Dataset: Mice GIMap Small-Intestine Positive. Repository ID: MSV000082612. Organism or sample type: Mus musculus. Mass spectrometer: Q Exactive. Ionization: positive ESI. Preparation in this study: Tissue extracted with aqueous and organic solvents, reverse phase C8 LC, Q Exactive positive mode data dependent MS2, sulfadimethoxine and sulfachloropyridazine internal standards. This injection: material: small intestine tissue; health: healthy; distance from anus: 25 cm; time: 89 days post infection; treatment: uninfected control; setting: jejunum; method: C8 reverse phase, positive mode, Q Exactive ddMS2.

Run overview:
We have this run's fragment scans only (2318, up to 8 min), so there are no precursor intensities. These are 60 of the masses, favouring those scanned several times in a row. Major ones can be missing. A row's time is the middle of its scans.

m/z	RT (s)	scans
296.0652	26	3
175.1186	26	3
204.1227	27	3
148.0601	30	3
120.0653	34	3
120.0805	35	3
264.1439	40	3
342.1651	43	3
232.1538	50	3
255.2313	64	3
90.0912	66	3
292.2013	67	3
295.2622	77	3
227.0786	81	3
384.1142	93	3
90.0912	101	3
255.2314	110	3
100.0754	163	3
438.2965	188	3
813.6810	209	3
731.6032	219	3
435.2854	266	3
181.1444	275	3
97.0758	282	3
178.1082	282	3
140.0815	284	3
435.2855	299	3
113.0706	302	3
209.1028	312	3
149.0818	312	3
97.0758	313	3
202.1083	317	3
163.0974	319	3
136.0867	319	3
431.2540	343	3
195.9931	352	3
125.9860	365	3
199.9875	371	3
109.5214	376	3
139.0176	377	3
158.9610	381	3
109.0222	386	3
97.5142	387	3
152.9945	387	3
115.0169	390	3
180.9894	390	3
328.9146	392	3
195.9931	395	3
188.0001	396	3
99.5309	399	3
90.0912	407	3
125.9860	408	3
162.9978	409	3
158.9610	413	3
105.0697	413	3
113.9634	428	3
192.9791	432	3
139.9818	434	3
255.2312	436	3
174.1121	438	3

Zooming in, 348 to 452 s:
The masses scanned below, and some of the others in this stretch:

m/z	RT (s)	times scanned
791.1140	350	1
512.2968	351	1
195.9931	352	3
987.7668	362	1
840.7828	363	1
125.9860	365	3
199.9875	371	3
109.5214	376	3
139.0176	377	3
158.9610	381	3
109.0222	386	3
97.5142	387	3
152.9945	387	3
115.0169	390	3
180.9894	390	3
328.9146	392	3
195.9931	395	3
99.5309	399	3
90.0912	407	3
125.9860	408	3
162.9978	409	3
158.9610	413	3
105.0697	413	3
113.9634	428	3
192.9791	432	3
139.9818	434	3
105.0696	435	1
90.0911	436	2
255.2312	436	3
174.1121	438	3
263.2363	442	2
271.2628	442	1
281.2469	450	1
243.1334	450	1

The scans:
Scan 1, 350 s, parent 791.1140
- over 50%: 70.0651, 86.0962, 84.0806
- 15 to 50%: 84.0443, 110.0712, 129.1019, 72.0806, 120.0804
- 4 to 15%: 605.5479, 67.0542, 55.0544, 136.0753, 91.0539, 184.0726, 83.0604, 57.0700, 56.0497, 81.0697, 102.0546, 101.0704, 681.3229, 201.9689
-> Fragments with one fitting formula: 136.0753 C8H10NO+, 129.1019 C6H13N2O+, 120.0804 C8H10N+, 110.0712 C5H8N3+, 102.0546 C4H8NO2+, 101.0704 C4H9N2O+, 91.0539 C7H7+, 86.0962 C5H12N+, 84.0806 C5H10N+, 84.0443 C4H6NO+, 83.0604 C4H7N2+, 81.0697 C6H9+, 72.0806 C4H10N+, 70.0651 C4H8N+, 67.0542 C5H7+, 57.0700 C4H9+, 56.0497 C3H6N+, 55.0544 C4H7+. Commonly read as 120.0804 (phenylalanine immonium), 110.0712 (histidine immonium), 84.0806 (lysine or pipecolate immonium), though other structures fit. No formula scored well. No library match.

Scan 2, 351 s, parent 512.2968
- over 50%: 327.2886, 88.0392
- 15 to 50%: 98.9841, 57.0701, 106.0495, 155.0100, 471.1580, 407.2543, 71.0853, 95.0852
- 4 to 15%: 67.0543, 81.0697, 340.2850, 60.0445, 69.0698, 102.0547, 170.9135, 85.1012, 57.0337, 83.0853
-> [M+H]+ of LPS 17:0, C23H46NO9P. (p = 0.91).
Peak formulas, by exact mass: 57.0337 C3H5O+; 57.0701 C4H9+; 60.0445 C2H6NO+; 67.0543 C5H7+; 69.0698 C5H9+; 71.0853 C5H11+; 81.0697 C6H9+; 83.0853 C6H11+; 85.1012 C6H13+; 88.0392 C3H6NO2+; 95.0852 C7H11+; 98.9841 H4O4P+; 102.0547 C4H8NO2+; 106.0495 C3H8NO3+; 155.0100 C3H8O5P+; 327.2886 C20H39O3+; 340.2850 C20H38NO3+; 407.2543 C20H40O6P+

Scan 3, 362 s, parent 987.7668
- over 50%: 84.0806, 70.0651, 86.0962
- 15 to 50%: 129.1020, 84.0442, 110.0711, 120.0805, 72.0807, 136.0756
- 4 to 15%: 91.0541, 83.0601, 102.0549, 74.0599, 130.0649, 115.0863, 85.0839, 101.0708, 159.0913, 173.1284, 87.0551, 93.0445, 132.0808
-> Fragments with one fitting formula: 173.1284 C8H17N2O2+, 159.0913 C10H11N2+, 136.0756 C8H10NO+, 132.0808 C9H10N+, 130.0649 C9H8N+, 129.1020 C6H13N2O+, 120.0805 C8H10N+, 115.0863 C5H11N2O+, 110.0711 C5H8N3+, 102.0549 C4H8NO2+, 101.0708 C4H9N2O+, 93.0445 C5H5N2+, 91.0541 C7H7+, 87.0551 C3H7N2O+, 86.0962 C5H12N+, 84.0806 C5H10N+, 84.0442 C4H6NO+, 83.0601 C4H7N2+, 74.0599 C3H8NO+, 72.0807 C4H10N+, 70.0651 C4H8N+. Commonly read as 136.0756 (tyrosine immonium), 120.0805 (phenylalanine immonium), 110.0711 (histidine immonium), though other structures fit. No formula scored well. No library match.

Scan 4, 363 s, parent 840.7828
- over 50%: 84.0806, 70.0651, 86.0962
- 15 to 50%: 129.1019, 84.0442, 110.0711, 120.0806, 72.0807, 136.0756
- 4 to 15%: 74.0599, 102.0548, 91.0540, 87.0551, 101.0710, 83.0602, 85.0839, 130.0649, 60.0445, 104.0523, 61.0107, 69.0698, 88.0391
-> Fragments with one fitting formula: 136.0756 C8H10NO+, 130.0649 C9H8N+, 129.1019 C6H13N2O+, 120.0806 C8H10N+, 110.0711 C5H8N3+, 102.0548 C4H8NO2+, 101.0710 C4H9N2O+, 91.0540 C7H7+, 88.0391 C3H6NO2+, 87.0551 C3H7N2O+, 86.0962 C5H12N+, 84.0806 C5H10N+, 84.0442 C4H6NO+, 83.0602 C4H7N2+, 74.0599 C3H8NO+, 72.0807 C4H10N+, 70.0651 C4H8N+, 69.0698 C5H9+, 60.0445 C2H6NO+. Commonly read as 136.0756 (tyrosine immonium), 120.0806 (phenylalanine immonium), 110.0711 (histidine immonium), though other structures fit. No formula scored well. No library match.

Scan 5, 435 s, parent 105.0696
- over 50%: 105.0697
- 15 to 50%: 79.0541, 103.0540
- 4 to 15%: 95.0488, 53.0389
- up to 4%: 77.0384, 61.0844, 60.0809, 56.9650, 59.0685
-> The ion is C8H9+. (p = 0.94).
Peak formulas, by exact mass: 53.0389 C4H5+ (loss of C4H4); 77.0384 C6H5+ (loss of C2H4); 79.0541 C6H7+ (loss of C2H2); 105.0697 C8H9+ precursor

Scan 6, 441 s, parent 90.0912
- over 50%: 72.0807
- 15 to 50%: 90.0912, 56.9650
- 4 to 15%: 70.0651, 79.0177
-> Likely formula C4H11NO ([M+H]+, ion C4H12NO+). (p = 1.00). Likely class: Organonitrogen compounds.
Chance of each structure for C4H11NO [M+H]+: Dimethylethanolamine, CN(C)CCO: 0.50; other: 0.50
Peak formulas, by exact mass: 72.0807 C4H10N+ (loss of H2O); 90.0912 C4H12NO+ precursor

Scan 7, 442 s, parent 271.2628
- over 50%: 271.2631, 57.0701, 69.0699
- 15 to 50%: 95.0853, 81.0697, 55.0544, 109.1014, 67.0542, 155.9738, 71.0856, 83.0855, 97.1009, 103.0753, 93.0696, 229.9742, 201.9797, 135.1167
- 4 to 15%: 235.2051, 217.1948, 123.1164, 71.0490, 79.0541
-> Likely formula C17H34O2 ([M+H]+, ion C17H35O2+). (p = 0.98). Likely class: Fatty Acyls.
Peak formulas, by exact mass: 55.0544 C4H7+; 57.0701 C4H9+; 67.0542 C5H7+; 69.0699 C5H9+; 71.0490 C4H7O+; 71.0856 C5H11+; 79.0541 C6H7+; 81.0697 C6H9+; 83.0855 C6H11+; 93.0696 C7H9+; 95.0853 C7H11+; 97.1009 C7H13+; 103.0753 C5H11O2+; 109.1014 C8H13+; 123.1164 C9H15+; 135.1167 C10H15+; 271.2631 C17H35O2+ precursor

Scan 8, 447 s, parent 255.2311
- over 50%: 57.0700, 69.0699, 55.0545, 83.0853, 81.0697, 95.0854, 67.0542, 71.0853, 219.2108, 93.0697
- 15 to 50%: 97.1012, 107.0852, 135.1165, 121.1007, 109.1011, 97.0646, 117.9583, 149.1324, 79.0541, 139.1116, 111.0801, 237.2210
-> The ion is C16H31O2+. (p = 1.00). Likely class: Fatty Acyls.
Peak formulas, by exact mass: 55.0545 C4H7+; 57.0700 C4H9+; 67.0542 C5H7+; 69.0699 C5H9+; 71.0853 C5H11+; 79.0541 C6H7+; 81.0697 C6H9+; 83.0853 C6H11+; 93.0697 C7H9+; 95.0854 C7H11+; 97.0646 C6H9O+; 97.1012 C7H13+; 107.0852 C8H11+; 109.1011 C8H13+; 111.0801 C7H11O+; 121.1007 C9H13+; 135.1165 C10H15+; 139.1116 C9H15O+; 219.2108 C16H27+ (loss of 2 H2O); 237.2210 C16H29O+ (loss of H2O)

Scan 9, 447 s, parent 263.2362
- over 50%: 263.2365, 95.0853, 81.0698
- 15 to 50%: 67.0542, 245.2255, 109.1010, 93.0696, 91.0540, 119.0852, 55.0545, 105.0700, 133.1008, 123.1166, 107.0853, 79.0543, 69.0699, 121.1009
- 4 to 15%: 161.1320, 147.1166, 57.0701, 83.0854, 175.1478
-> The ion is C18H31O+. (p = 1.00). Likely class: Fatty Acyls.
Peak formulas, by exact mass: 55.0545 C4H7+; 57.0701 C4H9+; 67.0542 C5H7+; 69.0699 C5H9+; 79.0543 C6H7+; 81.0698 C6H9+; 83.0854 C6H11+; 91.0540 C7H7+; 93.0696 C7H9+; 95.0853 C7H11+; 105.0700 C8H9+; 107.0853 C8H11+; 109.1010 C8H13+; 119.0852 C9H11+; 121.1009 C9H13+; 123.1166 C9H15+; 133.1008 C10H13+; 147.1166 C11H15+; 161.1320 C12H17+; 175.1478 C13H19+ (loss of C5H12O); 245.2255 C18H29+ (loss of H2O); 263.2365 C18H31O+ precursor

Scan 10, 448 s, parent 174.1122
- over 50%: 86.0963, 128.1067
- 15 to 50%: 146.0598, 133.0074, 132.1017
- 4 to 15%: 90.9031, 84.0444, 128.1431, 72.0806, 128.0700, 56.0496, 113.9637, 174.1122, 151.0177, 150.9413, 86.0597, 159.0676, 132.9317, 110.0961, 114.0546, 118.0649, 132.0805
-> Likely formula C8H15NO3 ([M+H]+, ion C8H16NO3+). (p = 0.97). Likely class: Carboxylic acids and derivatives.
Chance of each structure for C8H15NO3 [M+H]+: N-acetyl-l-leucine, CC(=O)NC(CC(C)C)C(=O)O: 0.42; N-Acetyl-allo-isoleucine, CCC(C)C(NC(C)=O)C(=O)O: 0.25; N-acetyl-d-norleucine, CCCCC(NC(C)=O)C(=O)O: 0.05; other: 0.28
Peak formulas, by exact mass: 56.0496 C3H6N+; 72.0806 C4H10N+; 84.0444 C4H6NO+ (loss of C4H10O2); 86.0597 C4H8NO+ (loss of C4H8O2); 86.0963 C5H12N+ (loss of C3H4O3); 110.0961 C7H12N+ (loss of CH2O2 + H2O); 114.0546 C5H8NO2+ (loss of C3H8O); 128.0700 C6H10NO2+ (loss of C2H6O); 128.1067 C7H14NO+ (loss of CH2O2); 132.1017 C6H14NO2+ (loss of C2H2O); 174.1122 C8H16NO3+ precursor

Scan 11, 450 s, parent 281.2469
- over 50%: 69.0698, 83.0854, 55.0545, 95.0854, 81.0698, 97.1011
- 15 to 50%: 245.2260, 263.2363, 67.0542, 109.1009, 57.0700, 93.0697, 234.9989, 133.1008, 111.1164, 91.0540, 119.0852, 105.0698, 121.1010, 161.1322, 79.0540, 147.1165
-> The ion is C18H33O2+. (p = 1.00). Likely class: Fatty Acyls.
Peak formulas, by exact mass: 55.0545 C4H7+; 57.0700 C4H9+; 67.0542 C5H7+; 69.0698 C5H9+; 79.0540 C6H7+; 81.0698 C6H9+; 83.0854 C6H11+; 91.0540 C7H7+; 93.0697 C7H9+; 95.0854 C7H11+; 97.1011 C7H13+; 105.0698 C8H9+; 109.1009 C8H13+; 111.1164 C8H15+; 119.0852 C9H11+; 121.1010 C9H13+; 133.1008 C10H13+; 147.1165 C11H15+; 245.2260 C18H29+ (loss of 2 H2O); 263.2363 C18H31O+ (loss of H2O)

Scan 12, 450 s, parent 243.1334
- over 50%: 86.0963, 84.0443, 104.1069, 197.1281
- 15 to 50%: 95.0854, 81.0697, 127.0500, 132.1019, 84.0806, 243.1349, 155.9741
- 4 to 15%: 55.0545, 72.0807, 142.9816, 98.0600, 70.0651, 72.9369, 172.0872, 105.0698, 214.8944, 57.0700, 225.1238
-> Likely formula C11H18N2O4 ([M+H]+, ion C11H19N2O4+). (p = 0.82).
Chance of each structure for C11H18N2O4 [M+H]+: CC(C)CC1NC(=O)C(CCC(=O)O)NC1=O: 0.10; Pyroglutamylleucine, CC(C)CC(NC(=O)C1CCC(=O)N1)C(=O)O: 0.08; PyroglutamylIsoleucine, CCC(C)C(NC(=O)C1CCC(=O)N1)C(=O)O: 0.04; other: 0.78
Peak formulas, by exact mass: 55.0545 C4H7+; 57.0700 C4H9+; 70.0651 C4H8N+; 72.0807 C4H10N+; 81.0697 C6H9+; 84.0443 C4H6NO+; 84.0806 C5H10N+; 86.0963 C5H12N+; 95.0854 C7H11+; 98.0600 C5H8NO+; 104.1069 C5H14NO+; 105.0698 C8H9+; 127.0500 C5H7N2O2+; 132.1019 C6H14NO2+; 197.1281 C10H17N2O2+ (loss of CH2O2); 225.1238 C11H17N2O3+ (loss of H2O); 243.1349 C11H19N2O4+ precursor

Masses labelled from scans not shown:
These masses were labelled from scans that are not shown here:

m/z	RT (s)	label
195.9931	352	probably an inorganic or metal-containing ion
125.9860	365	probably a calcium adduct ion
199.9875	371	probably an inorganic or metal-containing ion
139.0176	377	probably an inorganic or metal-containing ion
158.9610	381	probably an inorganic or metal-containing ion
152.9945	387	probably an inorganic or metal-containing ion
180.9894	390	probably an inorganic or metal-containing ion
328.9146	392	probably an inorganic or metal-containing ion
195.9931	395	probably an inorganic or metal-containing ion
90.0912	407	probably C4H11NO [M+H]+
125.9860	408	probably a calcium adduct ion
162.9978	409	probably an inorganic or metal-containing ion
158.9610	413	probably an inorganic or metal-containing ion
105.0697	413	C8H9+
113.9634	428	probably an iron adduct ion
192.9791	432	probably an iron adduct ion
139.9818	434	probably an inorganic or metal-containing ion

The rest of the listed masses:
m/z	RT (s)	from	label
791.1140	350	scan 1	unknown
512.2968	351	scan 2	LPS 17:0, C23H46NO9P [M+H]+
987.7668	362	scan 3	unknown
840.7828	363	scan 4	unknown
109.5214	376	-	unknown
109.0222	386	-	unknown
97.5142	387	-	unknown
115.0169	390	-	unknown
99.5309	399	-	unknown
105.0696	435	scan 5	C8H9+
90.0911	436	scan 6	probably C4H11NO [M+H]+
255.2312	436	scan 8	C16H31O2+
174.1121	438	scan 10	probably C8H15NO3 [M+H]+
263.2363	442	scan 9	C18H31O+
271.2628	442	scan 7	probably C17H34O2 [M+H]+
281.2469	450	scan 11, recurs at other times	C18H33O2+ (perhaps background, or a peak's tail)
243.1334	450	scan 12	probably C11H18N2O4 [M+H]+